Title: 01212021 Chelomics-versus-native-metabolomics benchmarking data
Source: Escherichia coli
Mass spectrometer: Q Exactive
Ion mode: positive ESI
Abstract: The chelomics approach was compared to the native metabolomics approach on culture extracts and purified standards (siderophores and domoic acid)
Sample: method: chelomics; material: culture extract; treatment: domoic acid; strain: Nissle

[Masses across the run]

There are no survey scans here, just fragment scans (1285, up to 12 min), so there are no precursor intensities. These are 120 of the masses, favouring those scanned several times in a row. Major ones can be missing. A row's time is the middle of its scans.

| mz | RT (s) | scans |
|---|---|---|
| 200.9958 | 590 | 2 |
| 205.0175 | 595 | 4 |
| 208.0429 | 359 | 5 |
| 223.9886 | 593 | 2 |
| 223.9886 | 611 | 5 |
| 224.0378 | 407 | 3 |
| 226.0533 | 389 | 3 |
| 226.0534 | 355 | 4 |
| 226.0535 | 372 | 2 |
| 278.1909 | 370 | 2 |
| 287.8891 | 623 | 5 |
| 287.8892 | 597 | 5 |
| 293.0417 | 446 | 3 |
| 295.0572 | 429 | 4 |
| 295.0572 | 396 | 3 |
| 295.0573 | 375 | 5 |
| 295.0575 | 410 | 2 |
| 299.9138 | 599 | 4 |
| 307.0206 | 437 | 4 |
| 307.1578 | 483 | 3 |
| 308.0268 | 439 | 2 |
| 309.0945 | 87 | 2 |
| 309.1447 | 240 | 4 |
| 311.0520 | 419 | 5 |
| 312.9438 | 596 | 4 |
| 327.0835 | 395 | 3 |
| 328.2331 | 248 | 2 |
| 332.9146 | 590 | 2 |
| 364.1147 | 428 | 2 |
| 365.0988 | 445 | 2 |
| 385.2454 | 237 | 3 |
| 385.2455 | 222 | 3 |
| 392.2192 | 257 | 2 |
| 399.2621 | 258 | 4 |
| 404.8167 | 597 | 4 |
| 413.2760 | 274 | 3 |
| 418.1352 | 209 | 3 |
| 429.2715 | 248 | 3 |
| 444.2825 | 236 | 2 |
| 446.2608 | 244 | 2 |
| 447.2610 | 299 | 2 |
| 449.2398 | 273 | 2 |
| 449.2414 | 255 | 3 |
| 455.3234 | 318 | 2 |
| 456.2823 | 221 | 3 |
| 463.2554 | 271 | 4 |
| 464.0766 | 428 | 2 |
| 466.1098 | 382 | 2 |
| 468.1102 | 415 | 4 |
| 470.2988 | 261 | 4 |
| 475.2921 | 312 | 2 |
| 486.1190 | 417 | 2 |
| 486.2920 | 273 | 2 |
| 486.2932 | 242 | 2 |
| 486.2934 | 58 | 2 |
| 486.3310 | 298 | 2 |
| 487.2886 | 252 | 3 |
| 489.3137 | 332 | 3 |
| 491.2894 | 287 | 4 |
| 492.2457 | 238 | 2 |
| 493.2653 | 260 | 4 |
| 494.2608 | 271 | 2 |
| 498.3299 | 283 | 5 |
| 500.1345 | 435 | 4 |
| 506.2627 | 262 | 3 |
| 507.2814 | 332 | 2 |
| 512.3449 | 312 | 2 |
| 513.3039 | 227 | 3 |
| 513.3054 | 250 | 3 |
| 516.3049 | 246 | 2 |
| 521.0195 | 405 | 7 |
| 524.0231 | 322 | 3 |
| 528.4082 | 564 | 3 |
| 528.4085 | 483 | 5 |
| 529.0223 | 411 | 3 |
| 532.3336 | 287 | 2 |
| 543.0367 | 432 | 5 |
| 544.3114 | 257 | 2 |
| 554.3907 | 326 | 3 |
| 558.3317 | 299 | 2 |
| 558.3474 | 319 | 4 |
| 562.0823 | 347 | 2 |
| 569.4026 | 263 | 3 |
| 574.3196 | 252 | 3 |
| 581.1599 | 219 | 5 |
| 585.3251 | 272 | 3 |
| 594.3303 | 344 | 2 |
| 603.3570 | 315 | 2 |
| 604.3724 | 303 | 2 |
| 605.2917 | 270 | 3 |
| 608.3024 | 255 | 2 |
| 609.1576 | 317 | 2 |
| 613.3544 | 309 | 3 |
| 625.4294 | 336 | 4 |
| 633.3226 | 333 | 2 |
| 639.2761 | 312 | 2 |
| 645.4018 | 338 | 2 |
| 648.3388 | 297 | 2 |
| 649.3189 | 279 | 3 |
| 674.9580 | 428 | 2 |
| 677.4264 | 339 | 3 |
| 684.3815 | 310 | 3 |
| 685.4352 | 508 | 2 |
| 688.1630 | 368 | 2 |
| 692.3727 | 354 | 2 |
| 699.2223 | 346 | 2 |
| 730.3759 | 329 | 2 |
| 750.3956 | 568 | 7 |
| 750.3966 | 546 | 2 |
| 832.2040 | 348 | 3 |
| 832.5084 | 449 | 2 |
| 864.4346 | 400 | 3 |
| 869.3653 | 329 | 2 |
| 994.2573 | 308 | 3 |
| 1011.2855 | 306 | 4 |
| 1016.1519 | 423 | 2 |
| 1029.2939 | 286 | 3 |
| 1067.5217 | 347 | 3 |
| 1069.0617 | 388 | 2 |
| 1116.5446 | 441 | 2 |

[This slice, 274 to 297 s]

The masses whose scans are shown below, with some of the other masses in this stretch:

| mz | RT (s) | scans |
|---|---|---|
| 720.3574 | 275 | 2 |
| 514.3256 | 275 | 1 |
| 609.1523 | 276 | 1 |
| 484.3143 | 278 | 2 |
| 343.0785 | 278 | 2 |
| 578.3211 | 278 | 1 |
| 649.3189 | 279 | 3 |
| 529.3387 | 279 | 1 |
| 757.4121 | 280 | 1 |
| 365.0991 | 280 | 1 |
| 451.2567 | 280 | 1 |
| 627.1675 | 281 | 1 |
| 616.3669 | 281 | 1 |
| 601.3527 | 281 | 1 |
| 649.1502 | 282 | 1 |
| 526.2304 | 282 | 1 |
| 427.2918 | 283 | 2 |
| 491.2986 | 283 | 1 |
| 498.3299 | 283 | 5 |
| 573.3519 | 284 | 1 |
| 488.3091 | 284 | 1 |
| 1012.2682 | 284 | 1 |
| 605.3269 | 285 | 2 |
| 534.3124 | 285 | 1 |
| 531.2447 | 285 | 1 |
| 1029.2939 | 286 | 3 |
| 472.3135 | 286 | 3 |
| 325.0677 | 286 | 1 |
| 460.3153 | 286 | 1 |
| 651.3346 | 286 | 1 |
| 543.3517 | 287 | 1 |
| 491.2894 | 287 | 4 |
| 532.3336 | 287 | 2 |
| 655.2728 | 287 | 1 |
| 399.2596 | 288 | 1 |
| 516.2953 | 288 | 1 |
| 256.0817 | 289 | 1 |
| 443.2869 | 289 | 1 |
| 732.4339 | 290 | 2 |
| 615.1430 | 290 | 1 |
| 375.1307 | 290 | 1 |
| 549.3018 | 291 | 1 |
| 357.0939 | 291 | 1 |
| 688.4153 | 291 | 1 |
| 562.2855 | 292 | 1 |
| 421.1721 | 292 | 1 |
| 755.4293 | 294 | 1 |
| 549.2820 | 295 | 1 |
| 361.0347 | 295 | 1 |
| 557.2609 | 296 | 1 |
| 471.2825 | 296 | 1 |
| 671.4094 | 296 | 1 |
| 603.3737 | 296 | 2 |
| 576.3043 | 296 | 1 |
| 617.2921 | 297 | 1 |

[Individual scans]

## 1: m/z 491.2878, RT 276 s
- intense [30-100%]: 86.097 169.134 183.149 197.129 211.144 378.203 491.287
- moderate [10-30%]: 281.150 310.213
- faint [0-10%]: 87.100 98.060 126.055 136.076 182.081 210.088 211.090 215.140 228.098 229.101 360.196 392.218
Ion C25H39N4O6+, likely [M+H]+ of C25H38N4O6; structure open. (p = 0.99). Likely class: Polypeptides.
Candidates for C25H38N4O6 [M+H]+, with the chance of each: 6% CC(C)CC(N)C(=O)N1CCCC1C(=O)NC(C(=O)NC(Cc1ccc(O)cc1)C(=O)O)C(C)C (in silico) | 6% CCC(C)C(N)C(=O)N1CCCC1C(=O)NC(C(=O)NC(Cc1ccc(O)cc1)C(=O)O)C(C)C (in silico) | 88% other
Peak assignments: 86.097: C5H12N+ | 98.060: C5H8NO+ | 126.055: C6H8NO2+ | 169.134: C9H17N2O+ | 182.081: C9H12NO3+ | 183.149: C10H19N2O+ | 197.129: C10H17N2O2+ | 210.088: C9H12N3O3+ | 211.144: C11H19N2O2+ | 215.140: C10H19N2O3+ | 228.098: C9H14N3O4+ | 229.101: C18H13+ | 281.150: C14H21N2O4+ | 310.213: C16H28N3O3+ | 378.203: C19H28N3O5+ | 392.218: C20H30N3O5+ (C5H9NO lost) | 491.287: C25H39N4O6+ precursor

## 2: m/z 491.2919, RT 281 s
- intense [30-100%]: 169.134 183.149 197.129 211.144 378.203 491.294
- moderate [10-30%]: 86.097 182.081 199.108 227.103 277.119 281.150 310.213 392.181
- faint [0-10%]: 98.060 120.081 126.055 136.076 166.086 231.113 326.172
Ranked ion formulas (unconfirmed): C30H39N2O4+ 0.52; C27H43N2O4S+ 0.14. Top candidate: [M+H]+ of C30H38N2O4. Assuming C30H39N2O4+: assigned product ions: 281.150 C14H21N2O4+, 277.119 C14H17N2O4+, 231.113 C13H15N2O2+, 227.103 C10H15N2O4+, 211.144 C11H19N2O2+, 199.108 C9H15N2O3+, 197.129 C10H17N2O2+, 183.149 C10H19N2O+, 182.081 C9H12NO3+, 169.134 C9H17N2O+, 166.086 C9H12NO2+, 126.055 C6H8NO2+, 120.081 C8H10N+, 98.060 C5H8NO+, 86.097 C5H12N+. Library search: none.

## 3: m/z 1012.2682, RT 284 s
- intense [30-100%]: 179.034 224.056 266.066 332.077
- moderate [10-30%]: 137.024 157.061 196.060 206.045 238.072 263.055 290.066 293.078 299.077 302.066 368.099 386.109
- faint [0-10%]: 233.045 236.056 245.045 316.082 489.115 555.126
[M+H]+ of C42H49N3O26; a weak lead is O=C(NC(COC(=O)C(COC(=O)C(CO)NC(=O)c1cc(C2OC(CO)C(O)C(O)C2O)cc(O)c1O)NC(=O)c1cc(C2OC(CO)C(O)C(O)C2O)cc(O)c1O)C(=O)O)c1cccc(O)c1O or something close to it. (p = 0.50).
Peak assignments: 137.024: C7H5O3+ | 157.061: C6H9N2O3+ | 179.034: C9H7O4+ | 196.060: C9H10NO4+ | 206.045: C10H8NO4+ | 224.056: C10H10NO5+ | 233.045: C12H9O5+ | 236.056: C11H10NO5+ | 238.072: C11H12NO5+ | 245.045: C13H9O5+ | 263.055: C13H11O6+ | 266.066: C12H12NO6+ | 290.066: C14H12NO6+ | 293.078: C13H13N2O6+ | 299.077: C13H15O8+ | 302.066: C15H12NO6+ | 316.082: C16H14NO6+ | 332.077: C16H14NO7+ | 368.099: C16H18NO9+ | 386.109: C16H20NO10+

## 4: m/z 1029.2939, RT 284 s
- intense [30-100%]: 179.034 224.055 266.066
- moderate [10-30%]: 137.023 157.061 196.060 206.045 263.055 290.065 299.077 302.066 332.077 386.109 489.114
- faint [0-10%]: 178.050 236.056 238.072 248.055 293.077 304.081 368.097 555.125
Comes out with scan 3, and together they fit one molecule, C42H49N3O26, as [M+H]+ there and [M+NH4]+ here. From this scan alone: [M+NH4]+ of C42H49N3O26; a weak lead is O=C(NC(COC(=O)C(COC(=O)C(CO)NC(=O)c1cccc(O)c1O)NC(=O)c1cc(C2OC(CO)C(O)C(O)C2O)cc(O)c1O)C(=O)O)c1cc(C2OC(CO)C(O)C(O)C2O)cc(O)c1O or something close to it. (p = 0.51).
Candidates for C42H49N3O26 [M+NH4]+, with the chance of each: 26% O=C(NC(COC(=O)C(COC(=O)C(CO)NC(=O)c1cccc(O)c1O)NC(=O)c1cc(C2OC(CO)C(O)C(O)C2O)cc(O)c1O)C(=O)O)c1cc(C2OC(CO)C(O)C(O)C2O)cc(O)c1O | 5% O=C(NC(COC(=O)C(COC(=O)C(CO)NC(=O)c1cc(C2OC(CO)C(O)C(O)C2O)cc(O)c1O)NC(=O)c1cc(C2OC(CO)C(O)C(O)C2O)cc(O)c1O)C(=O)O)c1cccc(O)c1O | 69% other
Peak assignments: 137.023: C7H5O3+ | 157.061: C6H9N2O3+ | 178.050: C9H8NO3+ | 179.034: C9H7O4+ | 196.060: C9H10NO4+ | 206.045: C10H8NO4+ | 224.055: C10H10NO5+ | 236.056: C11H10NO5+ | 238.072: C11H12NO5+ | 248.055: C12H10NO5+ | 263.055: C13H11O6+ | 266.066: C12H12NO6+ | 290.065: C14H12NO6+ | 293.077: C13H13N2O6+ | 302.066: C15H12NO6+ | 304.081: C15H14NO6+ | 332.077: C16H14NO7+ | 368.097: C16H18NO9+ | 386.109: C16H20NO10+

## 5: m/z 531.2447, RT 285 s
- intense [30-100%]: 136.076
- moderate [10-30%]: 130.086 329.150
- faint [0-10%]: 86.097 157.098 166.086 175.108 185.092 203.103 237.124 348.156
Ion C26H35N4O8+, likely [M+H]+ of C26H34N4O8; structure open. (p = 0.97). Likely class: Polypeptides.
Candidates for C26H34N4O8 [M+H]+, with the chance of each: 19% CC(O)C(N)C(=O)NC(C(=O)NC(Cc1ccc(O)cc1)C(=O)NC(Cc1ccccc1)C(=O)O)C(C)O (in silico) | 81% other
Peak assignments: 86.097: C5H12N+ | 130.086: C6H12NO2+ | 136.076: C8H10NO+ | 157.098: C7H13N2O2+ | 175.108: C7H15N2O3+ | 185.092: C8H13N2O3+ | 203.103: C8H15N2O4+ | 237.124: C12H17N2O3+ | 329.150: C18H21N2O4+ | 348.156: C17H22N3O5+

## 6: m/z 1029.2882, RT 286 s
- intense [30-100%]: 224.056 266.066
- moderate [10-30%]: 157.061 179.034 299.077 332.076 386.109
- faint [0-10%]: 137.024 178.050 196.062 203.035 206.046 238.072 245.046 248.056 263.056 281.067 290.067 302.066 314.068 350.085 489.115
Elutes with scan 3, and the two masses fit one molecule, C42H49N3O26, as [M+H]+ there and [M+NH4]+ here. Without that clue: [M+NH4]+ of C42H49N3O26; a weak lead is O=C(NC(COC(=O)C(COC(=O)C(CO)NC(=O)c1cccc(O)c1O)NC(=O)c1cc(C2OC(CO)C(O)C(O)C2O)cc(O)c1O)C(=O)O)c1cc(C2OC(CO)C(O)C(O)C2O)cc(O)c1O or something close to it. (p = 0.51).
Candidates for C42H49N3O26 [M+NH4]+, with the chance of each: 26% O=C(NC(COC(=O)C(COC(=O)C(CO)NC(=O)c1cccc(O)c1O)NC(=O)c1cc(C2OC(CO)C(O)C(O)C2O)cc(O)c1O)C(=O)O)c1cc(C2OC(CO)C(O)C(O)C2O)cc(O)c1O | 5% O=C(NC(COC(=O)C(COC(=O)C(CO)NC(=O)c1cc(C2OC(CO)C(O)C(O)C2O)cc(O)c1O)NC(=O)c1cc(C2OC(CO)C(O)C(O)C2O)cc(O)c1O)C(=O)O)c1cccc(O)c1O | 69% other
Peak assignments: 137.024: C7H5O3+ | 157.061: C6H9N2O3+ | 178.050: C9H8NO3+ | 179.034: C9H7O4+ | 196.062: C9H10NO4+ | 206.046: C10H8NO4+ | 224.056: C10H10NO5+ | 238.072: C11H12NO5+ | 248.056: C12H10NO5+ | 266.066: C12H12NO6+ | 290.067: C14H12NO6+ | 302.066: C15H12NO6+ | 314.068: C16H12NO6+ | 332.076: C16H14NO7+ | 386.109: C16H20NO10+

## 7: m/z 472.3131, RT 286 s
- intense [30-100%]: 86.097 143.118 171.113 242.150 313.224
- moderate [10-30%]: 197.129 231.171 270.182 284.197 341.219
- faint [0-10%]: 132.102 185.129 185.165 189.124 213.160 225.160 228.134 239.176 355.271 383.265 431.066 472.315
Ion C22H42N5O6+, likely [M+H]+ of C22H41N5O6; structure open. (p = 1.00). Likely class: Polypeptides.
Peak assignments: 86.097: C5H12N+ | 132.102: C6H14NO2+ | 143.118: C7H15N2O+ | 171.113: C8H15N2O2+ | 185.165: C10H21N2O+ | 197.129: C10H17N2O2+ | 213.160: C11H21N2O2+ | 225.160: C12H21N2O2+ | 228.134: C10H18N3O3+ | 231.171: C11H23N2O3+ | 239.176: C13H23N2O2+ | 242.150: C11H20N3O3+ | 270.182: C13H24N3O3+ | 284.197: C14H26N3O3+ | 313.224: C15H29N4O3+ | 341.219: C16H29N4O4+ | 472.315: C22H42N5O6+ precursor

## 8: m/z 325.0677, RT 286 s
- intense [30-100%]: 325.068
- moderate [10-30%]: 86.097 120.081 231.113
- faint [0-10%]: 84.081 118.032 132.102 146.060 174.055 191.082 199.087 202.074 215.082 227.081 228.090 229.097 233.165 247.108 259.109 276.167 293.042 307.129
Tentative composition C14H17N2O3S2+. This ion alone may not settle the call. (p = 0.73).
Peak assignments: 84.081: C5H10N+ | 86.097: C5H12N+ | 118.032: C4H8NOS+ | 120.081: C8H10N+ | 146.060: C9H8NO+ | 174.055: C10H8NO2+ | 191.082: C10H11N2O2+ | 199.087: C12H11N2O+ | 215.082: C12H11N2O2+ | 227.081: C13H11N2O2+ | 228.090: C13H12N2O2+• | 229.097: C13H13N2O2+ (CH4OS2 lost) | 231.113: C13H15N2O2+ (CH2OS2 lost) | 247.108: C13H15N2O3+ (CH2S2 lost) | 259.109: C14H15N2O3+ (H2S2 lost) | 293.042: C13H13N2O2S2+ (CH4O lost) | 325.068: C14H17N2O3S2+ precursor

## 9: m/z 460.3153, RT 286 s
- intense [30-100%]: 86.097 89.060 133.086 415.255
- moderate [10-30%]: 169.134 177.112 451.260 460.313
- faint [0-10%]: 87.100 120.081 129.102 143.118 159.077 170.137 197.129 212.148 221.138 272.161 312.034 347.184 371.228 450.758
Tentative composition C20H46NO10+. (p = 0.65).
Peak assignments: 89.060: C4H9O2+ | 133.086: C6H13O3+ | 177.112: C8H17O4+ | 221.138: C10H21O5+ | 371.228: C16H35O9+ (C4H11NO lost) | 415.255: C18H39O10+ (C2H7N lost) | 460.313: C20H46NO10+ precursor

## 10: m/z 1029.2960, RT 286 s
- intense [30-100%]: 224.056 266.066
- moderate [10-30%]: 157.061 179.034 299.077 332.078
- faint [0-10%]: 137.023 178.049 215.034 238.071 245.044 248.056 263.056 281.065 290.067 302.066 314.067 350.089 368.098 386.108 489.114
Elutes with scan 3, and the two masses fit one molecule, C42H49N3O26, as [M+H]+ there and [M+NH4]+ here. From this scan alone: [M+NH4]+ of C42H49N3O26; a weak lead is O=C(NC(COC(=O)C(COC(=O)C(CO)NC(=O)c1cccc(O)c1O)NC(=O)c1cc(C2OC(CO)C(O)C(O)C2O)cc(O)c1O)C(=O)O)c1cc(C2OC(CO)C(O)C(O)C2O)cc(O)c1O or something close to it. (p = 0.51).
Candidates for C42H49N3O26 [M+NH4]+, with the chance of each: 26% O=C(NC(COC(=O)C(COC(=O)C(CO)NC(=O)c1cccc(O)c1O)NC(=O)c1cc(C2OC(CO)C(O)C(O)C2O)cc(O)c1O)C(=O)O)c1cc(C2OC(CO)C(O)C(O)C2O)cc(O)c1O | 5% O=C(NC(COC(=O)C(COC(=O)C(CO)NC(=O)c1cc(C2OC(CO)C(O)C(O)C2O)cc(O)c1O)NC(=O)c1cc(C2OC(CO)C(O)C(O)C2O)cc(O)c1O)C(=O)O)c1cccc(O)c1O | 69% other
Peak assignments: 157.061: C6H9N2O3+ | 179.034: C9H7O4+ | 224.056: C10H10NO5+ | 238.071: C11H12NO5+ | 245.044: C13H9O5+ | 248.056: C12H10NO5+ | 266.066: C12H12NO6+ | 281.065: C13H13O7+ | 290.067: C14H12NO6+ | 302.066: C15H12NO6+ | 332.078: C16H14NO7+ | 368.098: C16H18NO9+ | 386.108: C16H20NO10+

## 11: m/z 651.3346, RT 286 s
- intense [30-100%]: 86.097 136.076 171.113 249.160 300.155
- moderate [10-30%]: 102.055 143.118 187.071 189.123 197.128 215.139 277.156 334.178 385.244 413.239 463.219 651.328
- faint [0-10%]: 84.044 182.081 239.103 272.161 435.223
Small ions: 171.113 C8H15N2O2+, 102.055 C4H8NO2+, 86.097 C5H12N+, 84.044 C4H6NO+. Commonly read as 86.097 (leucine or isoleucine immonium), though other structures fit. Formula: undetermined. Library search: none.

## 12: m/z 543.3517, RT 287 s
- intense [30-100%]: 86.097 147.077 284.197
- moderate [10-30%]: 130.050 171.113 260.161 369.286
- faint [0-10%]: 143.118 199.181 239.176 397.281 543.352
Ion C25H47N6O7+, likely [M+H]+ of C25H46N6O7; structure open. (p = 0.84).
Peak assignments: 86.097: C5H12N+ | 130.050: C5H8NO3+ | 147.077: C5H11N2O3+ | 171.113: C8H15N2O2+ | 199.181: C11H23N2O+ | 239.176: C13H23N2O2+ | 260.161: C11H22N3O4+ | 284.197: C14H26N3O3+ | 369.286: C19H37N4O3+ | 397.281: C20H37N4O4+ | 543.352: C25H47N6O7+ precursor

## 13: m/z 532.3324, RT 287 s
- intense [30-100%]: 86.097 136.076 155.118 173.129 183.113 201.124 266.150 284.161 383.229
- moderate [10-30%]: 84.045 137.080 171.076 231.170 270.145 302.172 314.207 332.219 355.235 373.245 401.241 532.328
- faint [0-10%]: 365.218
Ion C24H46N5O8+, likely [M+H]+ of C24H45N5O8; structure open. (p = 1.00).
Peak assignments: 84.045: C4H6NO+ | 86.097: C5H12N+ | 136.076: C8H10NO+ | 155.118: C8H15N2O+ | 171.076: C7H11N2O3+ | 173.129: C8H17N2O2+ | 183.113: C9H15N2O2+ | 201.124: C9H17N2O3+ | 231.170: C11H23N2O3+ | 266.150: C13H20N3O3+ | 270.145: C12H20N3O4+ | 284.161: C13H22N3O4+ | 302.172: C13H24N3O5+ | 314.207: C15H28N3O4+ | 332.219: C15H30N3O5+ | 355.235: C17H31N4O4+ | 365.218: C17H33O8+ | 373.245: C17H33N4O5+ | 383.229: C18H31N4O5+ | 401.241: C18H33N4O6+ | 532.328: C24H46N5O8+ precursor

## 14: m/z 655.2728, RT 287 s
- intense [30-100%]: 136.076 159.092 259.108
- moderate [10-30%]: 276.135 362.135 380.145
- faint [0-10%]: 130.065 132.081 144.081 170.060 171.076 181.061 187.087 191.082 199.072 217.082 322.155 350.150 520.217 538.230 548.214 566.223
Ion C31H39N6O10+, likely [M+H]+ of C31H38N6O10; structure open. (p = 1.00). Likely class: Polypeptides.
Candidates for C31H38N6O10 [M+H]+, with the chance of each: 21% CC(NC(=O)C(Cc1c[nH]c2ccccc12)NC(=O)C(Cc1ccc(O)cc1)NC(=O)C(CO)NC(=O)C(N)CCC(=O)O)C(=O)O (in silico) | 79% other
Peak assignments: 130.065: C9H8N+ | 132.081: C9H10N+ | 136.076: C8H10NO+ | 144.081: C10H10N+ | 159.092: C10H11N2+ | 171.076: C7H11N2O3+ | 181.061: C8H9N2O3+ | 187.087: C11H11N2O+ | 191.082: C10H11N2O2+ | 199.072: C8H11N2O4+ | 217.082: C8H13N2O5+ | 259.108: C14H15N2O3+ | 276.135: C14H18N3O3+ | 322.155: C19H20N3O2+ | 350.150: C20H20N3O3+ | 362.135: C17H20N3O6+ | 380.145: C17H22N3O7+ | 538.230: C27H32N5O7+ | 548.214: C28H30N5O7+ | 566.223: C28H32N5O8+ (C3H7NO2 lost)

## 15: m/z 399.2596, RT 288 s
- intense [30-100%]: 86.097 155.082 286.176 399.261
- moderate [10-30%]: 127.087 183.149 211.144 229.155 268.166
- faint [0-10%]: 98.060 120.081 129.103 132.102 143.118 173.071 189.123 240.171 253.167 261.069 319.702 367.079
Ion C19H35N4O5+, likely [M+H]+ of C19H34N4O5; structure open. (p = 0.96). Likely class: Polypeptides.
Peak assignments: 86.097: C5H12N+ | 120.081: C8H10N+ | 127.087: C6H11N2O+ | 129.103: C6H13N2O+ | 143.118: C7H15N2O+ | 155.082: C7H11N2O2+ | 173.071: C10H9N2O+ | 183.149: C10H19N2O+ | 189.123: C8H17N2O3+ | 211.144: C11H19N2O2+ | 229.155: C11H21N2O3+ | 268.166: C13H22N3O3+ | 286.176: C13H24N3O4+ | 399.261: C19H35N4O5+ precursor

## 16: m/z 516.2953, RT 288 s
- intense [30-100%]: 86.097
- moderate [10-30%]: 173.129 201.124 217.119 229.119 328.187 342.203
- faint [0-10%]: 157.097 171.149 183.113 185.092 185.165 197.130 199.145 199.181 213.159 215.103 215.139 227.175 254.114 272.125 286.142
Small ions: 173.129 C8H17N2O2+, 86.097 C5H12N+. Commonly read as 86.097 (leucine or isoleucine immonium), though other structures fit. Formula: undetermined. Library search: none.

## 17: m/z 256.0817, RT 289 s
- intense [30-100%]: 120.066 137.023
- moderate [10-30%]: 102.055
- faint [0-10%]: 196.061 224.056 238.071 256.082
[M+H]+ of C11H13NO6; a weak lead is methyl 2-[(2,3-dihydroxybenzoyl)amino]-3-hydroxypropanoate, COC(=O)C(CO)NC(=O)c1cccc(O)c1O or something close to it. (p = 0.68). Likely class: Benzene and substituted derivatives.
Candidates for C11H13NO6 [M+H]+, with the chance of each: 30% methyl 2-[(2,3-dihydroxybenzoyl)amino]-3-hydroxypropanoate, COC(=O)C(CO)NC(=O)c1cccc(O)c1O | 5% methyl 3-[(2,3-dihydroxybenzoyl)amino]-2-hydroxypropanoate, COC(=O)C(O)CNC(=O)c1cccc(O)c1O | 4% methyl 2-[(2,6-dihydroxybenzoyl)amino]-3-hydroxypropanoate, COC(=O)C(CO)NC(=O)c1c(O)cccc1O | 61% other
Peak assignments: 102.055: C4H8NO2+ | 120.066: C4H10NO3+ | 137.023: C7H5O3+ | 196.061: C9H10NO4+ (C2H4O2 lost) | 238.071: C11H12NO5+ (H2O lost) | 256.082: C11H14NO6+ precursor

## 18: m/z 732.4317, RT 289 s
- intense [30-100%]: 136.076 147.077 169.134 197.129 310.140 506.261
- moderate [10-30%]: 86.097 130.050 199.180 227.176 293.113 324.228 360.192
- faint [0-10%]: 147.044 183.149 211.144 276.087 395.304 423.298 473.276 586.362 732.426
Ion C36H58N7O9+, likely [M+H]+ of C36H57N7O9; structure open. (p = 0.79).
Peak assignments: 86.097: C5H12N+ | 130.050: C5H8NO3+ | 136.076: C8H10NO+ | 147.044: C9H7O2+ | 147.077: C5H11N2O3+ | 169.134: C9H17N2O+ | 183.149: C10H19N2O+ | 197.129: C10H17N2O2+ | 199.180: C11H23N2O+ | 211.144: C11H19N2O2+ | 227.176: C12H23N2O2+ | 276.087: C14H14NO5+ | 293.113: C14H17N2O5+ | 324.228: C17H30N3O3+ | 423.298: C22H39N4O4+ | 506.261: C24H36N5O7+ | 586.362: C31H48N5O6+ | 732.426: C36H58N7O9+ precursor

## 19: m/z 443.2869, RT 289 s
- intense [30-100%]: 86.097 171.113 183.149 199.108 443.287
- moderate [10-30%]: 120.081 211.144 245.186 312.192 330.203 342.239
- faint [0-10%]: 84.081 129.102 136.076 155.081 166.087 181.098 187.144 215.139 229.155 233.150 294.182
Ion C21H39N4O6+, likely [M+H]+ of C21H38N4O6; structure open. (p = 1.00).
Peak assignments: 84.081: C5H10N+ | 86.097: C5H12N+ | 120.081: C8H10N+ | 129.102: C6H13N2O+ | 136.076: C8H10NO+ | 155.081: C7H11N2O2+ | 166.087: C9H12NO2+ | 171.113: C8H15N2O2+ | 181.098: C9H13N2O2+ | 183.149: C10H19N2O+ | 187.144: C9H19N2O2+ | 199.108: C9H15N2O3+ | 211.144: C11H19N2O2+ | 215.139: C10H19N2O3+ | 229.155: C11H21N2O3+ | 233.150: C10H21N2O4+ | 245.186: C12H25N2O3+ | 294.182: C15H24N3O3+ | 312.192: C15H26N3O4+ | 330.203: C15H28N3O5+ | 342.239: C17H32N3O4+ | 443.287: C21H39N4O6+ precursor

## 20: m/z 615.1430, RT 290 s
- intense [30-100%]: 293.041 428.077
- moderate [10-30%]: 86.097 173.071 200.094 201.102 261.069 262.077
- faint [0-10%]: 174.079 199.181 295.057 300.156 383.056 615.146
Small ions: 86.097 C5H12N+. Ranked ion formulas (unconfirmed): C26H28N2NaO14+ 0.09. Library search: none.

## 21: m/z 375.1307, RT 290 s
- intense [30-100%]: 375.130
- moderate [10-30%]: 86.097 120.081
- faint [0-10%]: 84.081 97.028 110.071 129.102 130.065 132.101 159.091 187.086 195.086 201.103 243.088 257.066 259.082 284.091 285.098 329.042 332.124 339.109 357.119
Tentative composition C17H19N4O6+. (p = 0.58).
Candidates for C17H18N4O6 [M+H]+, with the chance of each: 20% Vitamin B2 aldehyde, Cc1cc2nc3c(=O)[nH]c(=O)nc-3n(CC(O)C(O)C(O)C=O)c2cc1C | 5% Cc1cc2nc3c(=O)[nH]c(=O)nc-3n(CC3OC(O)C(O)C3O)c2cc1C | 75% other
Peak assignments: 84.081: C5H10N+ | 86.097: C5H12N+ | 97.028: C5H5O2+ | 110.071: C5H8N3+ | 120.081: C8H10N+ | 129.102: C6H13N2O+ | 130.065: C9H8N+ | 159.091: C10H11N2+ | 187.086: C11H11N2O+ | 201.103: C12H13N2O+ | 243.088: C12H11N4O2+ | 257.066: C12H9N4O3+ | 259.082: C12H11N4O3+ | 284.091: C16H14NO4+ (CH5N3O2 lost) | 285.098: C14H13N4O3+ (C3H6O3 lost) | 332.124: C16H18N3O5+ (HNCO lost) | 339.109: C17H15N4O4+ (2 H2O lost) | 357.119: C17H17N4O5+ (H2O lost) | 375.130: C17H19N4O6+ precursor

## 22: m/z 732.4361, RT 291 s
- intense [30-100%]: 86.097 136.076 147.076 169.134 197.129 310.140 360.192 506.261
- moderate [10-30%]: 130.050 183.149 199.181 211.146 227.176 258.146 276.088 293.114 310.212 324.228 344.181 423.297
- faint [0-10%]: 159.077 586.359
Small ions: 147.076 C5H11N2O3+, 130.050 C5H8NO3+, 86.097 C5H12N+. Commonly read as 86.097 (leucine or isoleucine immonium), though other structures fit. Formula: undetermined. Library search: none.

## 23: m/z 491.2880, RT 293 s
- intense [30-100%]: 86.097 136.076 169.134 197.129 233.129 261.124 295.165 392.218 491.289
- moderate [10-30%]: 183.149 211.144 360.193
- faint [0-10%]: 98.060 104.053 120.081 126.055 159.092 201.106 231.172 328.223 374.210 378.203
Ion C25H39N4O6+, likely [M+H]+ of C25H38N4O6; structure open. (p = 0.82).
Peak assignments: 86.097: C5H12N+ | 98.060: C5H8NO+ | 120.081: C8H10N+ | 126.055: C6H8NO2+ | 136.076: C8H10NO+ | 159.092: C10H11N2+ | 169.134: C9H17N2O+ | 183.149: C10H19N2O+ | 197.129: C10H17N2O2+ | 211.144: C11H19N2O2+ | 231.172: C11H23N2O3+ | 233.129: C13H17N2O2+ | 261.124: C14H17N2O3+ | 295.165: C15H23N2O4+ | 328.223: C16H30N3O4+ | 360.193: C19H26N3O4+ | 378.203: C19H28N3O5+ | 392.218: C20H30N3O5+ (C5H9NO lost) | 491.289: C25H39N4O6+ precursor

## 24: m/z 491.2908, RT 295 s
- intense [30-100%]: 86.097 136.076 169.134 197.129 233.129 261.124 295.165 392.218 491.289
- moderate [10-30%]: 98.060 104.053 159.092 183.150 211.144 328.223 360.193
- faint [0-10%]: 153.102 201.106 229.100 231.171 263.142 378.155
Small ions: 159.092 C10H11N2+, 86.097 C5H12N+. Commonly read as 86.097 (leucine or isoleucine immonium), though other structures fit. Ranked ion formulas (unconfirmed): C23H44N2O7P+ 0.15. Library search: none.

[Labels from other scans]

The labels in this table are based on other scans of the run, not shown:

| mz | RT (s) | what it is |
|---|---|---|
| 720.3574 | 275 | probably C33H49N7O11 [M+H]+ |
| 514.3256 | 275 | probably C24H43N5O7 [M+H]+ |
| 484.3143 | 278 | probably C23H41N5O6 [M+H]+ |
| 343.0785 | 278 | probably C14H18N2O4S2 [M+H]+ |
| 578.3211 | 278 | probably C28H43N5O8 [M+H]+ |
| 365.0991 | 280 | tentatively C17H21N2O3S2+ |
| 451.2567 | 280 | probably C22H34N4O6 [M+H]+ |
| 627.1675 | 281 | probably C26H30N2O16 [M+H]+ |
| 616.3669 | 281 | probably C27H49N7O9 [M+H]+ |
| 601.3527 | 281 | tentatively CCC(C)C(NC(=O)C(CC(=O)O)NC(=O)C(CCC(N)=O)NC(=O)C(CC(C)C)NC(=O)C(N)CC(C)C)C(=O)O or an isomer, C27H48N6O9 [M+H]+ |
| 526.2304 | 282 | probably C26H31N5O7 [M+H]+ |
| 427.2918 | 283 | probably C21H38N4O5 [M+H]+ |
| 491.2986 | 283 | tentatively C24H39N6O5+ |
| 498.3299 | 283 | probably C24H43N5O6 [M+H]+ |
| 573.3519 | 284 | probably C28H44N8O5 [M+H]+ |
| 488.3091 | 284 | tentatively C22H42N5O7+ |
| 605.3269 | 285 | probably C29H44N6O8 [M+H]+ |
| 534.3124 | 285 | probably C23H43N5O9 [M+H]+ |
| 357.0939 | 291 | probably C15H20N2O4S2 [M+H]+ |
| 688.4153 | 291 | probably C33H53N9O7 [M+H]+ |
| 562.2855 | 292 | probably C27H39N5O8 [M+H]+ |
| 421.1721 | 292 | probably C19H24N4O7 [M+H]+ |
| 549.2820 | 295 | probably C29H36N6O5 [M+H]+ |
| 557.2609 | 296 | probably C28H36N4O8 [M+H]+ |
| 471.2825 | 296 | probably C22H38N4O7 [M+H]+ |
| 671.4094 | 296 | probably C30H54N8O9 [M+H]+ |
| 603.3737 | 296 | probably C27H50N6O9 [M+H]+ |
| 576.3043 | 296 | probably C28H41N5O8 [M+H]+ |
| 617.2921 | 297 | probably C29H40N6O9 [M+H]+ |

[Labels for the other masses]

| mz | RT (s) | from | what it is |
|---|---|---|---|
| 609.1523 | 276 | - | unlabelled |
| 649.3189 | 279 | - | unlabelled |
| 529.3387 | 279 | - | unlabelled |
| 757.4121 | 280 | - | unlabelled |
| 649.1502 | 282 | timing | probably [M+Na]+ of the molecule that gives 627.1675 (C26H30N2O16) |
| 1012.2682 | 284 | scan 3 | tentatively O=C(NC(COC(=O)C(COC(=O)C(CO)NC(=O)c1cc(C2OC(CO)C(O)C(O)C2O)cc(O)c1O)NC(=O)c1cc(C2OC(CO)C(O)C(O)C2O)cc(O)c1O)C(=O)O)c1cccc(O)c1O or an isomer, C42H49N3O26 [M+H]+ |
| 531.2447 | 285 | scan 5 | probably C26H34N4O8 [M+H]+ |
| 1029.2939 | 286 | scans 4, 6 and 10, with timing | tentatively O=C(NC(COC(=O)C(COC(=O)C(CO)NC(=O)c1cccc(O)c1O)NC(=O)c1cc(C2OC(CO)C(O)C(O)C2O)cc(O)c1O)C(=O)O)c1cc(C2OC(CO)C(O)C(O)C2O)cc(O)c1O or an isomer, C42H49N3O26 [M+NH4]+, though it may just be [M+NH4]+ of the molecule that gives 1012.2682 (C42H49N3O26) |
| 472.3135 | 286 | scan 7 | probably C22H41N5O6 [M+H]+ |
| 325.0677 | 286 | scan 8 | tentatively C14H17N2O3S2+ |
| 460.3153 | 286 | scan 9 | tentatively C20H46NO10+ |
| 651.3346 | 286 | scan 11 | unlabelled |
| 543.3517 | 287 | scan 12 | probably C25H46N6O7 [M+H]+ |
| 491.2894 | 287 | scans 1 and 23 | probably C25H38N4O6 [M+H]+ |
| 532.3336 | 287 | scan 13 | probably C24H45N5O8 [M+H]+ |
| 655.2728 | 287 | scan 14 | probably C31H38N6O10 [M+H]+ |
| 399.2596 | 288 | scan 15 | probably C19H34N4O5 [M+H]+ |
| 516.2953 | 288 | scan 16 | unlabelled |
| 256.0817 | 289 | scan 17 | tentatively methyl 2-[(2,3-dihydroxybenzoyl)amino]-3-hydroxypropanoate or an isomer, C11H13NO6 [M+H]+ |
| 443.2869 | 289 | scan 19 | probably C21H38N4O6 [M+H]+ |
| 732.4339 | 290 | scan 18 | probably C36H57N7O9 [M+H]+ |
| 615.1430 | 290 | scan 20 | unlabelled |
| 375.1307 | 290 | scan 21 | tentatively C17H19N4O6+ |
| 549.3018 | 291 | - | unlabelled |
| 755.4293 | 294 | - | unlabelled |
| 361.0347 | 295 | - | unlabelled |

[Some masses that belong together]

- At 281 s, 2 masses probably come from one molecule, C26H30N2O16: 627.1675 [M+H]+ and 649.1502 [M+Na]+.